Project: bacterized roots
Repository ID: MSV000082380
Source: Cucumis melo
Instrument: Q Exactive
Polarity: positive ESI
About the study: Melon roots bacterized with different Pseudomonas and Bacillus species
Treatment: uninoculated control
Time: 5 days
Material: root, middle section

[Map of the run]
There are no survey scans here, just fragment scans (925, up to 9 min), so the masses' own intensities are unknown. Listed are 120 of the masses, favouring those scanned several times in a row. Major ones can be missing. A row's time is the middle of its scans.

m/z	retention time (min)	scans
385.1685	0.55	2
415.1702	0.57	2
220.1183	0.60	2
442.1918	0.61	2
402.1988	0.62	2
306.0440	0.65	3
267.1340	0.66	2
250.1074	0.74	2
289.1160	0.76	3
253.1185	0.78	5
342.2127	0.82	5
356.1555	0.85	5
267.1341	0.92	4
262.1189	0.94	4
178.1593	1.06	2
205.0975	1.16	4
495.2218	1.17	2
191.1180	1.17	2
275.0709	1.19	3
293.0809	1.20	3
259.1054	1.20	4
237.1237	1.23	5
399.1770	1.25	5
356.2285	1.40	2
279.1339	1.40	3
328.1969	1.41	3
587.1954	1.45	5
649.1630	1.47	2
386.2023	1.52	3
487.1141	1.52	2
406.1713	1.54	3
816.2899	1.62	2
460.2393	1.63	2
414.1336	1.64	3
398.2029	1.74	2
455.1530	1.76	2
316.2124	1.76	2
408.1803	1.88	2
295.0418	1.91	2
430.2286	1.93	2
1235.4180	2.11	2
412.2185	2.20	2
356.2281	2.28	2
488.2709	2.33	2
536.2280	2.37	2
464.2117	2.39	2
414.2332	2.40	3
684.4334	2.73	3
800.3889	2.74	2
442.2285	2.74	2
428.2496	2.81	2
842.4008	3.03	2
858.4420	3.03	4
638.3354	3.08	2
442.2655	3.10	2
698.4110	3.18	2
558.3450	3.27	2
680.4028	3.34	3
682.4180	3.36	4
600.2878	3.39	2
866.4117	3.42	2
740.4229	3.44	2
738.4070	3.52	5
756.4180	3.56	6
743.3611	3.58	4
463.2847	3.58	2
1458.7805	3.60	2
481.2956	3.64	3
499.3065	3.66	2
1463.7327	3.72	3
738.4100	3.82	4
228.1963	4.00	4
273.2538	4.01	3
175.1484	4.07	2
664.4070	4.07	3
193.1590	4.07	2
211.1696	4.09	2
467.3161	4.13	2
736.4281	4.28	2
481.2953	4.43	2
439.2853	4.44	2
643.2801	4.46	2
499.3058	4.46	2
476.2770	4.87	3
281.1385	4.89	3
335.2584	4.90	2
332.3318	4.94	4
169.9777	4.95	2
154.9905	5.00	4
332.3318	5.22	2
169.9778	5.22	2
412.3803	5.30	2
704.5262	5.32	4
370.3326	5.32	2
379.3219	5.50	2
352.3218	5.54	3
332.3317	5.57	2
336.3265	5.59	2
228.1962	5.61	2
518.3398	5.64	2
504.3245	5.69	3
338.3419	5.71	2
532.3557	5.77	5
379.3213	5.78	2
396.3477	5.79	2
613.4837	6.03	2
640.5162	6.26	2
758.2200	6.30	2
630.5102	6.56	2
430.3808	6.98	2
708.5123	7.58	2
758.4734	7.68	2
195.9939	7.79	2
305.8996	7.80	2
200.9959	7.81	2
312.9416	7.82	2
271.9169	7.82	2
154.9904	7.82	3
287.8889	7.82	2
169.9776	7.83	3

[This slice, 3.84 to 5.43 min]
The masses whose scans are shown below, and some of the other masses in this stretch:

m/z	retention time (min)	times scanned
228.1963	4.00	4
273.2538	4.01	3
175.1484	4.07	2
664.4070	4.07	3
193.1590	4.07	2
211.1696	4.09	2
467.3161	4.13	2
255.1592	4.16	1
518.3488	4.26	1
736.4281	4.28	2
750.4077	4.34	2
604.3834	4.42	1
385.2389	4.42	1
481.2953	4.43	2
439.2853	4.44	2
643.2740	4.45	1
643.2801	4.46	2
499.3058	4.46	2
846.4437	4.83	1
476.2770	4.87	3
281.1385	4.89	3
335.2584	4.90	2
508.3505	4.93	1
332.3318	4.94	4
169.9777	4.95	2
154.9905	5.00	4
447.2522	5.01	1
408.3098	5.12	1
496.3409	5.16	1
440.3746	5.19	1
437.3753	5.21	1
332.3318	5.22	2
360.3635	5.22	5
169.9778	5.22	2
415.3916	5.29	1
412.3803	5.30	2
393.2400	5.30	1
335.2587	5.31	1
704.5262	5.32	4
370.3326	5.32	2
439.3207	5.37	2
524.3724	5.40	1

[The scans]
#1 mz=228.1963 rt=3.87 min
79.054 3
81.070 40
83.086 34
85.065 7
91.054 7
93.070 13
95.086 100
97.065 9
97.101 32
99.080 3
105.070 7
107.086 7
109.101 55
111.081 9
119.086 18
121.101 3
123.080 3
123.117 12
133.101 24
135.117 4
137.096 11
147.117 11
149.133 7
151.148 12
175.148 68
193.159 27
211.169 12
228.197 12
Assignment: Composition C13H26NO2+; not identified further. Likely class: Fatty Acyls.
Peaks:
228.197 = C13H26NO2+ (precursor)
211.169 = C13H23O2+ loss of NH3
193.159 = C13H21O+ loss of H2O + NH3
175.148 = C13H19+ loss of 2 H2O + NH3
151.148 = C11H19+ loss of C2H7NO2
149.133 = C11H17+
147.117 = C11H15+
133.101 = C10H13+
123.117 = C9H15+
119.086 = C9H11+
111.081 = C7H11O+
109.101 = C8H13+
107.086 = C8H11+
105.070 = C8H9+
97.101 = C7H13+
97.065 = C6H9O+
95.086 = C7H11+
93.070 = C7H9+
91.054 = C7H7+
85.065 = C5H9O+
83.086 = C6H11+
81.070 = C6H9+

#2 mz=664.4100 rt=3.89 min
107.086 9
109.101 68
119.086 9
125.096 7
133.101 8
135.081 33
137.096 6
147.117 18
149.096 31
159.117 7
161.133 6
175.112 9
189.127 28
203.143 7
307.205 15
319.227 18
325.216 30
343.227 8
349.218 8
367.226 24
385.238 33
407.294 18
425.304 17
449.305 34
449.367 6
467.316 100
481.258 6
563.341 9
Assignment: C36H58NO10+; most likely C36H54O10 as [M+NH4]+. No structure assigned. Likely class: Steroids and steroid derivatives.
Peaks:
467.316 = C30H43O4+
425.304 = C28H41O3+
407.294 = C28H39O2+
385.238 = C24H33O4+
367.226 = C24H31O3+
343.227 = C22H31O3+
325.216 = C22H29O2+
319.227 = C20H31O3+
307.205 = C22H27O+
203.143 = C14H19O+
189.127 = C13H17O+
175.112 = C12H15O+
161.133 = C12H17+
159.117 = C12H15+
149.096 = C10H13O+
147.117 = C11H15+
137.096 = C9H13O+
135.081 = C9H11O+
133.101 = C10H13+
125.096 = C8H13O+
119.086 = C9H11+
109.101 = C8H13+
107.086 = C8H11+
Chance of each structure for C36H54O10 [M+NH4]+:
0.12 CC(C)=CC1CC(C)(O)C2C(CC3(C)C4CC=C5C(CC(OC6OC(CO)C(O)C(O)C6O)C(=O)C5(C)C)C4(C)C(=O)CC23C)O1 (in silico)
0.88 not listed

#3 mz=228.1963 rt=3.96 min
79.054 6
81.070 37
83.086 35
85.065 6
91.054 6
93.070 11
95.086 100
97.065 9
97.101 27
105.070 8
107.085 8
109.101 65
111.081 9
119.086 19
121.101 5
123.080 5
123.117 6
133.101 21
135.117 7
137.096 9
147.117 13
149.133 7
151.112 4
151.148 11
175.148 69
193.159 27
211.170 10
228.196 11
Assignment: Composition C13H26NO2+; not identified further.
Peaks:
228.196 = C13H26NO2+ (precursor)
211.170 = C13H23O2+ loss of NH3
193.159 = C13H21O+ loss of H2O + NH3
175.148 = C13H19+ loss of 2 H2O + NH3
151.148 = C11H19+ loss of C2H7NO2
149.133 = C11H17+
147.117 = C11H15+
135.117 = C10H15+
133.101 = C10H13+
123.117 = C9H15+
123.080 = C8H11O+
121.101 = C9H13+
119.086 = C9H11+
111.081 = C7H11O+
109.101 = C8H13+
107.085 = C8H11+
105.070 = C8H9+
97.101 = C7H13+
97.065 = C6H9O+
95.086 = C7H11+
93.070 = C7H9+
91.054 = C7H7+
85.065 = C5H9O+
83.086 = C6H11+
81.070 = C6H9+
79.054 = C6H7+

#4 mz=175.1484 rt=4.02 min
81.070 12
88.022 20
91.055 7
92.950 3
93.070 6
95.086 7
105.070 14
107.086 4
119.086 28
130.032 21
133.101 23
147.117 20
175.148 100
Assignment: Composition C13H19+; not identified further.
Peaks:
175.148 = C13H19+ (precursor)
147.117 = C11H15+ loss of C2H4
133.101 = C10H13+ loss of C3H6
119.086 = C9H11+ loss of C4H8
107.086 = C8H11+ loss of C5H8
105.070 = C8H9+ loss of C5H10
95.086 = C7H11+ loss of C6H8
93.070 = C7H9+ loss of C6H10
91.055 = C7H7+ loss of C6H12
81.070 = C6H9+ loss of C7H10
Chance of each structure for C13H20O [M+H-H2O]+:
0.12 2,5,5-trimethyl-1,3,6,7-tetrahydronaphthalen-2-ol, CC1(O)CC=C2C(=CCCC2(C)C)C1
0.03 CC1=CC2=CC(O)CC(C)(C)C2CC1 (in silico)
0.85 not listed

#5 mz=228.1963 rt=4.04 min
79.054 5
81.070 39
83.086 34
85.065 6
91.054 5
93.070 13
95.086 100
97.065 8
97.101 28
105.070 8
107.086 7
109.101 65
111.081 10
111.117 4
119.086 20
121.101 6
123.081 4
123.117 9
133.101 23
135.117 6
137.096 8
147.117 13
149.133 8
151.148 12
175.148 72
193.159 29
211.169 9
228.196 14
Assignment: Composition C13H26NO2+; not identified further.
Peaks:
228.196 = C13H26NO2+ (precursor)
211.169 = C13H23O2+ loss of NH3
193.159 = C13H21O+ loss of H2O + NH3
175.148 = C13H19+ loss of 2 H2O + NH3
151.148 = C11H19+ loss of C2H7NO2
149.133 = C11H17+
147.117 = C11H15+
135.117 = C10H15+
133.101 = C10H13+
123.117 = C9H15+
123.081 = C8H11O+
121.101 = C9H13+
119.086 = C9H11+
111.117 = C8H15+
111.081 = C7H11O+
109.101 = C8H13+
107.086 = C8H11+
105.070 = C8H9+
97.101 = C7H13+
97.065 = C6H9O+
95.086 = C7H11+
93.070 = C7H9+
91.054 = C7H7+
85.065 = C5H9O+
83.086 = C6H11+
81.070 = C6H9+
79.054 = C6H7+

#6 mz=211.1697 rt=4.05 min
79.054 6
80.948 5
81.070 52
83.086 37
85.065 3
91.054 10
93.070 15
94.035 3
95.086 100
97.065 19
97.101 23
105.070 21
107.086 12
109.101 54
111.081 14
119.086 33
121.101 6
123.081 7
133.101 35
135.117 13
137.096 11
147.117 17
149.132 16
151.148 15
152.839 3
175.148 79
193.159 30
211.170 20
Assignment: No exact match. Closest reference: 3-hydroxylauric acid, CCCCCCCCCC(O)CC(=O)O ([M+H-H2O]+ 199.1693), shifted by +12.0000 (+C). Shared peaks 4, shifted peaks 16. That gives C13H23O2+. The formula is firmer than the structure.
Peaks:
211.170 = C13H23O2+ (precursor)
193.159 = C13H21O+ loss of H2O
175.148 = C13H19+ loss of 2 H2O
151.148 = C11H19+ loss of C2H4O2
149.132 = C11H17+ loss of C2H6O2
147.117 = C11H15+
137.096 = C9H13O+ loss of C4H10O
135.117 = C10H15+ loss of C3H8O2
133.101 = C10H13+
123.081 = C8H11O+ loss of C5H12O
121.101 = C9H13+ loss of C4H10O2
111.081 = C7H11O+
109.101 = C8H13+
107.086 = C8H11+
105.070 = C8H9+
97.101 = C7H13+
97.065 = C6H9O+
95.086 = C7H11+
93.070 = C7H9+
91.054 = C7H7+
85.065 = C5H9O+
83.086 = C6H11+
81.070 = C6H9+
79.054 = C6H7+

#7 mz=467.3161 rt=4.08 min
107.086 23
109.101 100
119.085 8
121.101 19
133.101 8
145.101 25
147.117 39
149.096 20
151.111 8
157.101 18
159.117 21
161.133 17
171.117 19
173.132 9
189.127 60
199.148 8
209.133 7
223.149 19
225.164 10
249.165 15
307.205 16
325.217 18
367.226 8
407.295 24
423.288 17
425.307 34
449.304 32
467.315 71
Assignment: Composition C30H43O4+; not identified further. Possibly formed in the source.
Peaks:
467.315 = C30H43O4+ (precursor)
449.304 = C30H41O3+ loss of H2O
425.307 = C28H41O3+ loss of C2H2O
423.288 = C28H39O3+ loss of C2H4O
407.295 = C28H39O2+ loss of C2H4O2
367.226 = C24H31O3+
325.217 = C22H29O2+
307.205 = C22H27O+
249.165 = C19H21+
225.164 = C17H21+
223.149 = C17H19+
209.133 = C16H17+
199.148 = C15H19+
189.127 = C13H17O+
173.132 = C13H17+
171.117 = C13H15+
161.133 = C12H17+
159.117 = C12H15+
157.101 = C12H13+
151.111 = C10H15O+
149.096 = C10H13O+
147.117 = C11H15+
145.101 = C11H13+
133.101 = C10H13+
121.101 = C9H13+
119.085 = C9H11+
109.101 = C8H13+
107.086 = C8H11+

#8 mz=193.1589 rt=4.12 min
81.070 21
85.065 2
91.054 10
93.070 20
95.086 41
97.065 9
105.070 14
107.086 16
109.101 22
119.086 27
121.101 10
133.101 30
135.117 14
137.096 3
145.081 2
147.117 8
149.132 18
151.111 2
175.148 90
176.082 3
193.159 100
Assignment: Composition C13H21O+; not identified further. Possibly formed in the source.
Peaks:
193.159 = C13H21O+ (precursor)
175.148 = C13H19+ loss of H2O
149.132 = C11H17+ loss of C2H4O
147.117 = C11H15+ loss of C2H6O
135.117 = C10H15+ loss of C3H6O
133.101 = C10H13+ loss of C3H8O
121.101 = C9H13+ loss of C4H8O
119.086 = C9H11+ loss of C4H10O
109.101 = C8H13+ loss of C5H8O
107.086 = C8H11+ loss of C5H10O
105.070 = C8H9+ loss of C5H12O
97.065 = C6H9O+ loss of C7H12
95.086 = C7H11+ loss of C6H10O
93.070 = C7H9+
91.054 = C7H7+
81.070 = C6H9+

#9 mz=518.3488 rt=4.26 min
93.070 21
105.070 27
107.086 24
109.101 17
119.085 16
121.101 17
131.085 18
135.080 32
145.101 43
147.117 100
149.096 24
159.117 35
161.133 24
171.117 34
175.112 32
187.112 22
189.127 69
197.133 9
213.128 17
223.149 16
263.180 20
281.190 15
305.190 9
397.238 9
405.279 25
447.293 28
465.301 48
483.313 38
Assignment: C30H48NO6+; most likely C30H44O6 as [M+NH4]+. No structure assigned.
Peaks:
483.313 = C30H43O5+ loss of H2O + NH3
465.301 = C30H41O4+ loss of 2 H2O + NH3
405.279 = C28H37O2+
281.190 = C20H25O+
263.180 = C20H23+
223.149 = C17H19+
213.128 = C15H17O+
197.133 = C15H17+
189.127 = C13H17O+
187.112 = C13H15O+
175.112 = C12H15O+
171.117 = C13H15+
161.133 = C12H17+
159.117 = C12H15+
149.096 = C10H13O+
147.117 = C11H15+
145.101 = C11H13+
135.080 = C9H11O+
131.085 = C10H11+
121.101 = C9H13+
119.085 = C9H11+
109.101 = C8H13+
107.086 = C8H11+
105.070 = C8H9+
93.070 = C7H9+
Chance of each structure for C30H44O6 [M+NH4]+:
0.26 CC(C)C=CC(=O)C(C)(O)C1C(O)CC2(C)C3CC=C4C(CC(O)C(=O)C4(C)C)C3(C)C(=O)CC12C
0.74 not listed

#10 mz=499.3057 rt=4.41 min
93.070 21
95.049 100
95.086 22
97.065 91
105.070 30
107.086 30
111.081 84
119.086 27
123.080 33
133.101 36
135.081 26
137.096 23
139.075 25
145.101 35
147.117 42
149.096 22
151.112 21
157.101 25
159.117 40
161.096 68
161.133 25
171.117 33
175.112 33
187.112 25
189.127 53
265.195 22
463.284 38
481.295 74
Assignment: Composition C30H43O6+; not identified further.
Peaks:
481.295 = C30H41O5+ loss of H2O
463.284 = C30H39O4+ loss of 2 H2O
265.195 = C20H25+
189.127 = C13H17O+
187.112 = C13H15O+
175.112 = C12H15O+
171.117 = C13H15+
161.133 = C12H17+
161.096 = C11H13O+
159.117 = C12H15+
157.101 = C12H13+
151.112 = C10H15O+
149.096 = C10H13O+
147.117 = C11H15+
145.101 = C11H13+
139.075 = C8H11O2+
137.096 = C9H13O+
135.081 = C9H11O+
133.101 = C10H13+
123.080 = C8H11O+
119.086 = C9H11+
111.081 = C7H11O+
107.086 = C8H11+
105.070 = C8H9+
97.065 = C6H9O+
95.086 = C7H11+
95.049 = C6H7O+
93.070 = C7H9+

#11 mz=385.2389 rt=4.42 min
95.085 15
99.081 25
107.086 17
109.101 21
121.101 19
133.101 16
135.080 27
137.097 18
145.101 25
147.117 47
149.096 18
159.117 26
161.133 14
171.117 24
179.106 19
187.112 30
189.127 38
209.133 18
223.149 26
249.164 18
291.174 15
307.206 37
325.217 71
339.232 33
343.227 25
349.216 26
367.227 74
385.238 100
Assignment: Best ion formula, uncertain: C24H33O4+.
Peaks:
385.238 = C24H33O4+ (precursor)
367.227 = C24H31O3+ loss of H2O
349.216 = C24H29O2+ loss of 2 H2O
343.227 = C22H31O3+ loss of C2H2O
339.232 = C23H31O2+ loss of CH2O2
325.217 = C22H29O2+ loss of C2H4O2
307.206 = C22H27O+ loss of C2H6O3
291.174 = C21H23O+
249.164 = C19H21+
223.149 = C17H19+
209.133 = C16H17+
189.127 = C13H17O+
187.112 = C13H15O+
179.106 = C11H15O2+
171.117 = C13H15+
161.133 = C12H17+
159.117 = C12H15+
149.096 = C10H13O+
147.117 = C11H15+
145.101 = C11H13+
137.097 = C9H13O+
135.080 = C9H11O+
133.101 = C10H13+
121.101 = C9H13+
109.101 = C8H13+
107.086 = C8H11+
99.081 = C6H11O+
95.085 = C7H11+

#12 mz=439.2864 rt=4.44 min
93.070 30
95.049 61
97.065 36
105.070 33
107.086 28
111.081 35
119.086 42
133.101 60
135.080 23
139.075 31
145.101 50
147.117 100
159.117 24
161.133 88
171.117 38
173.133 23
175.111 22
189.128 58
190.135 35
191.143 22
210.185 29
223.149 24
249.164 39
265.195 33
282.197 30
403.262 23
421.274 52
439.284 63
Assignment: Composition C28H39O4+; not identified further.
Peaks:
439.284 = C28H39O4+ (precursor)
421.274 = C28H37O3+ loss of H2O
403.262 = C28H35O2+ loss of 2 H2O
282.197 = C20H26O+•
265.195 = C20H25+
249.164 = C19H21+
223.149 = C17H19+
191.143 = C13H19O+
190.135 = C13H18O+•
189.128 = C13H17O+
175.111 = C12H15O+
173.133 = C13H17+
171.117 = C13H15+
161.133 = C12H17+
159.117 = C12H15+
147.117 = C11H15+
145.101 = C11H13+
139.075 = C8H11O2+
135.080 = C9H11O+
133.101 = C10H13+
119.086 = C9H11+
111.081 = C7H11O+
107.086 = C8H11+
105.070 = C8H9+
97.065 = C6H9O+
95.049 = C6H7O+
93.070 = C7H9+

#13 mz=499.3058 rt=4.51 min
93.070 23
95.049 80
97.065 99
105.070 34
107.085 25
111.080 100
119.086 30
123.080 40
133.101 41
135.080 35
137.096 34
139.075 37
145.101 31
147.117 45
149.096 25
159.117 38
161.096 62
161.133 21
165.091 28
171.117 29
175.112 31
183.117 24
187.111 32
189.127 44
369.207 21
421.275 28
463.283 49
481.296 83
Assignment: Composition C30H43O6+; not identified further. Likely class: Steroids and steroid derivatives.
Peaks:
481.296 = C30H41O5+ loss of H2O
463.283 = C30H39O4+ loss of 2 H2O
421.275 = C28H37O3+ loss of C2H6O3
369.207 = C23H29O4+
189.127 = C13H17O+
187.111 = C13H15O+
183.117 = C14H15+
175.112 = C12H15O+
171.117 = C13H15+
165.091 = C10H13O2+
161.133 = C12H17+
161.096 = C11H13O+
159.117 = C12H15+
149.096 = C10H13O+
147.117 = C11H15+
145.101 = C11H13+
139.075 = C8H11O2+
137.096 = C9H13O+
135.080 = C9H11O+
133.101 = C10H13+
123.080 = C8H11O+
119.086 = C9H11+
111.080 = C7H11O+
107.085 = C8H11+
105.070 = C8H9+
97.065 = C6H9O+
95.049 = C6H7O+
93.070 = C7H9+

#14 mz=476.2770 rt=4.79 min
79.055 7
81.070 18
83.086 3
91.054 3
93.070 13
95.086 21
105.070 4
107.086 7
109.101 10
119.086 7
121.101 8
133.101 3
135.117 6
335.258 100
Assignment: Lipid: LPE 18:3 (C23H42NO7P, [M+H]+).
Peaks:
335.258 = C21H35O3+
135.117 = C10H15+
121.101 = C9H13+
119.086 = C9H11+
109.101 = C8H13+
107.086 = C8H11+
105.070 = C8H9+
95.086 = C7H11+
93.070 = C7H9+
81.070 = C6H9+
79.055 = C6H7+

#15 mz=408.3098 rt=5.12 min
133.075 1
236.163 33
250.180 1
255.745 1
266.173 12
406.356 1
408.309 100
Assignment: Best ion formula, uncertain: C22H43NNaO4+. Another ion of the same compound would help confirm this.
Peaks:
408.309 = C22H43NNaO4+ (precursor)
266.173 = C13H25NNaO3+
236.163 = C12H23NNaO2+

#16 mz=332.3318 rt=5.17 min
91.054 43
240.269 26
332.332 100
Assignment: Benzyl-dimethyl-tetradecylammonium, CCCCCCCCCCCCCC[N+](C)(C)Cc1ccccc1 or a close isomer (C23H42N, [M]+). Likely class: Benzene and substituted derivatives.
Peaks:
332.332 = C23H42N+ (precursor)
240.269 = C16H34N+ loss of C7H8
91.054 = C7H7+

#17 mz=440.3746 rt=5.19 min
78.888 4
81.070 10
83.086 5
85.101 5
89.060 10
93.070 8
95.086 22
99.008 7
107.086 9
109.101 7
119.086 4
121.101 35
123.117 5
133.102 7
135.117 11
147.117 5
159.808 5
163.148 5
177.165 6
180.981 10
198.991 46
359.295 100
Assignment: Low-mass fragments fit 163.148 C12H19+, 147.117 C11H15+, 135.117 C10H15+, 133.102 C10H13+, 121.101 C9H13+, 109.101 C8H13+, 107.086 C8H11+, 99.008 C4H3O3+, 95.086 C7H11+, 93.070 C7H9+, 89.060 C4H9O2+, 83.086 C6H11+, 81.070 C6H9+. No confident formula. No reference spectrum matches.

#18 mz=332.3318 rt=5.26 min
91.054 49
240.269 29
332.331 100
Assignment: Benzyl-dimethyl-tetradecylammonium, CCCCCCCCCCCCCC[N+](C)(C)Cc1ccccc1 or a close isomer (C23H42N, [M]+). Likely class: Benzene and substituted derivatives.
Peaks:
332.331 = C23H42N+ (precursor)
240.269 = C16H34N+ loss of C7H8
91.054 = C7H7+

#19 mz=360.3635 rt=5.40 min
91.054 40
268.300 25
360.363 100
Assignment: Cetalkonium, CCCCCCCCCCCCCCCC[N+](C)(C)Cc1ccccc1 or a close isomer (C25H46N, [M]+). Likely class: Benzene and substituted derivatives.
Peaks:
360.363 = C25H46N+ (precursor)
268.300 = C18H38N+ loss of C7H8
91.054 = C7H7+

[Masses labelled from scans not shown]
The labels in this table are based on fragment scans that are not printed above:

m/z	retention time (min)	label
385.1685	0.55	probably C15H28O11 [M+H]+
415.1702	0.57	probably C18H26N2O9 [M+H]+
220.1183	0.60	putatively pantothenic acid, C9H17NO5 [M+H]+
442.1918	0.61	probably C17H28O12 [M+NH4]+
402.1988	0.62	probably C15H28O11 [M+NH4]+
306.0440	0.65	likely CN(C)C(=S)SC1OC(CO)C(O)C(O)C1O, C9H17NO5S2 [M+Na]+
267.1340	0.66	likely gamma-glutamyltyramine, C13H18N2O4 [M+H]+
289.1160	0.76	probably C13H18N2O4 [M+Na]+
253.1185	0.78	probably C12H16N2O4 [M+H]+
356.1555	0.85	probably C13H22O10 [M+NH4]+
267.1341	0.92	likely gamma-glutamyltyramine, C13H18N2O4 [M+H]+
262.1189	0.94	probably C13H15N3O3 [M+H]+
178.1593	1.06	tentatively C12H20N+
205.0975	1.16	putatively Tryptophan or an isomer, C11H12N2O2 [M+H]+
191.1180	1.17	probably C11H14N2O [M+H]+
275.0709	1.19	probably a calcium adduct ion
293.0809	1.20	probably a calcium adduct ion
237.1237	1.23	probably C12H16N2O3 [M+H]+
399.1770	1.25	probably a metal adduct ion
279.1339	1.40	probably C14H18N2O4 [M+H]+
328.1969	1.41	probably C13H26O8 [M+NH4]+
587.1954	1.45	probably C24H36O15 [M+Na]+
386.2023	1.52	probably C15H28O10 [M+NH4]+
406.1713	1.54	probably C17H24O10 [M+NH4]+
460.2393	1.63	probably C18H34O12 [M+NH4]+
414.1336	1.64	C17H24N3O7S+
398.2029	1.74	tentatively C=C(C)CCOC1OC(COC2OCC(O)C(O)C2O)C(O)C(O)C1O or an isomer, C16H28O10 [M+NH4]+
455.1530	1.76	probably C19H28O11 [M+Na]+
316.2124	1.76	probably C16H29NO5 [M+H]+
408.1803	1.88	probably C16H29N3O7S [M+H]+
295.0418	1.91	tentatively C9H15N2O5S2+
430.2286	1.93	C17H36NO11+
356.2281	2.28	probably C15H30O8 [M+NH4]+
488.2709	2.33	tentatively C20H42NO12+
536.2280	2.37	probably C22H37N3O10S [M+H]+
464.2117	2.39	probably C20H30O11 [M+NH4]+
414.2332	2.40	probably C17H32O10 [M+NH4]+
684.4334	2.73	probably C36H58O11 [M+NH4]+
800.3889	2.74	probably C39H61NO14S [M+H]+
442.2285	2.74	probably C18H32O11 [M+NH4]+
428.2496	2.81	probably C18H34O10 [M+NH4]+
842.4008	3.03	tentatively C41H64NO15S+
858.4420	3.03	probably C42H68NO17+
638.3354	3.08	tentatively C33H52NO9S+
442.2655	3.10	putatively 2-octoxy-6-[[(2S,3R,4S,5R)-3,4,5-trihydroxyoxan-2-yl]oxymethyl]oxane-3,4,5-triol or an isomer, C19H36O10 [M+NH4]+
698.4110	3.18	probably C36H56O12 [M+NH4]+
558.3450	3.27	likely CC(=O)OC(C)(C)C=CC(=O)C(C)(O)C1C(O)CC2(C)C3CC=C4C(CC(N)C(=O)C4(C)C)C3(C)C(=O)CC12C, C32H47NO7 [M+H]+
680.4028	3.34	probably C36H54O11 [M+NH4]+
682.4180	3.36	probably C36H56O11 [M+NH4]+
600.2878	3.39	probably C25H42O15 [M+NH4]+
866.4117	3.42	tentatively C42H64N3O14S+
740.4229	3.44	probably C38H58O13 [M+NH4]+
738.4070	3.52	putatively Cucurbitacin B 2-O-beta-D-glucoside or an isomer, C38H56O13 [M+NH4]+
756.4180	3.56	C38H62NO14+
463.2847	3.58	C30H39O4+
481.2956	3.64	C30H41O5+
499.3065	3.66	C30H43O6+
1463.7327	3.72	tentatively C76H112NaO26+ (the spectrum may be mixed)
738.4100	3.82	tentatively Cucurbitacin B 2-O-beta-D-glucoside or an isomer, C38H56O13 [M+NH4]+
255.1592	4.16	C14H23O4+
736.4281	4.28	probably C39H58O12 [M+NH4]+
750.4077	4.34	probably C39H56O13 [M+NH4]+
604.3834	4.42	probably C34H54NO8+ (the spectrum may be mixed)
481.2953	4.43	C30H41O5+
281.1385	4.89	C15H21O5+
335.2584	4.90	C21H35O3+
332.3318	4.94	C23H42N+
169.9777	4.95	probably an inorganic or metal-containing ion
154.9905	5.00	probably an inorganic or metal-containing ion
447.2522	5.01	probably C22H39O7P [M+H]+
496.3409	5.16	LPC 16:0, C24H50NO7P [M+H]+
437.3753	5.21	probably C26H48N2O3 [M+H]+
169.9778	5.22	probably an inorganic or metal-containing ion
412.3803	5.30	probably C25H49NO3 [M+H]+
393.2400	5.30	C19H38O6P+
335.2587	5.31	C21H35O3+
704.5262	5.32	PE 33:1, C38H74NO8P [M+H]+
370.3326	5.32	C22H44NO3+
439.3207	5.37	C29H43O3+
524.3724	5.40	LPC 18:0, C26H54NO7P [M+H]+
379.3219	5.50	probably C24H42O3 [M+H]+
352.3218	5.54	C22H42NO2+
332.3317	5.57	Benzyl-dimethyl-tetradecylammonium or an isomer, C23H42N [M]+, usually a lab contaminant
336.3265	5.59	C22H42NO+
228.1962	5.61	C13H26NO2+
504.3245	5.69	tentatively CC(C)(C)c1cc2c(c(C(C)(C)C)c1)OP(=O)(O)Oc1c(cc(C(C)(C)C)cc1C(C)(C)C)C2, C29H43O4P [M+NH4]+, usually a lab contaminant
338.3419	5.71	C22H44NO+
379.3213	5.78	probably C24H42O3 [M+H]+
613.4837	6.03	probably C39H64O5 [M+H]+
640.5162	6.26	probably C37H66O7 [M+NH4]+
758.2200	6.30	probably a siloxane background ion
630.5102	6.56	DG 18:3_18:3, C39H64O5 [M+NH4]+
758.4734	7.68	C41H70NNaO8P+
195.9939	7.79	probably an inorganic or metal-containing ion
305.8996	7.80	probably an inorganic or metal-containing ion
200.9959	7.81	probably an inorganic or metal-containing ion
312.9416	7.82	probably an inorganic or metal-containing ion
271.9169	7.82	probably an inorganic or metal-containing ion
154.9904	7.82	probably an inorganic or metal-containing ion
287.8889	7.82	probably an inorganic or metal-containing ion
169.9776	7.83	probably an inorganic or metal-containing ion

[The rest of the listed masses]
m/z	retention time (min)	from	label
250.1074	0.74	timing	probably [M+H-NH3]+ of the molecule that gives 267.1340 (likely gamma-glutamyltyramine)
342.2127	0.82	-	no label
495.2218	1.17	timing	probably [2M+Na]+ of the molecule that gives 237.1237 (C12H16N2O3)
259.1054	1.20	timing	probably [M+Na]+ of the molecule that gives 237.1237 (C12H16N2O3)
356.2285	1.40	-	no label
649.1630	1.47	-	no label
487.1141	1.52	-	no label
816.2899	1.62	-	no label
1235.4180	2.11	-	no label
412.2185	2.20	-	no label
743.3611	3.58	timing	probably [M+Na]+ of the molecule that gives 738.4070 (putatively Cucurbitacin B 2-O-beta-D-glucoside or an isomer)
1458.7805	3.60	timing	probably [2M+NH4]+ of the molecule that gives 738.4070 (putatively Cucurbitacin B 2-O-beta-D-glucoside or an isomer)
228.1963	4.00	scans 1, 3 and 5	C13H26NO2+
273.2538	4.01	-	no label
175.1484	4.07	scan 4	C13H19+
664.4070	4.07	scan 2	probably C36H54O10 [M+NH4]+
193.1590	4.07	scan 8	C13H21O+
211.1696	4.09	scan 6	C13H23O2+
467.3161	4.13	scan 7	C30H43O4+
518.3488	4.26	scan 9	probably C30H44O6 [M+NH4]+
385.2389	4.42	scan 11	tentatively C24H33O4+
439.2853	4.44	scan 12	C28H39O4+
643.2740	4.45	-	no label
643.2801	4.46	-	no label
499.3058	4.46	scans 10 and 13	C30H43O6+
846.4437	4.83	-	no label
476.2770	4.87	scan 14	LPE 18:3, C23H42NO7P [M+H]+
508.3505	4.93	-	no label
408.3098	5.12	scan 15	tentatively C22H43NNaO4+
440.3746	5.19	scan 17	no label
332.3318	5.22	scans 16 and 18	Benzyl-dimethyl-tetradecylammonium or an isomer, C23H42N [M]+, usually a lab contaminant
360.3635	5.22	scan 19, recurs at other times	Cetalkonium or an isomer, C25H46N [M]+, usually a lab contaminant (perhaps background, or a peak's tail)
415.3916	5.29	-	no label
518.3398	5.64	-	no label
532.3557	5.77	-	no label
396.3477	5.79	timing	probably [M+NH4]+ of the molecule that gives 379.3213 (C24H42O3)
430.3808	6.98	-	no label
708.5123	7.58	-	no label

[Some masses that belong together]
- At 0.66 min, 2 masses probably come from one molecule, likely gamma-glutamyltyramine (C13H18N2O4): 267.1340 [M+H]+ and 250.1074 [M+H-NH3]+.
- At 1.23 min, 3 masses probably come from one molecule, C12H16N2O3: 237.1237 [M+H]+, 259.1054 [M+Na]+ and 495.2218 [2M+Na]+.
- At 3.52 min, 3 masses probably come from one molecule, putatively Cucurbitacin B 2-O-beta-D-glucoside or an isomer (C38H56O13): 738.4070 [M+NH4]+, 743.3611 [M+Na]+ and 1458.7805 [2M+NH4]+.
- At 5.78 min, 2 masses probably come from one molecule, C24H42O3: 379.3213 [M+H]+ and 396.3477 [M+NH4]+.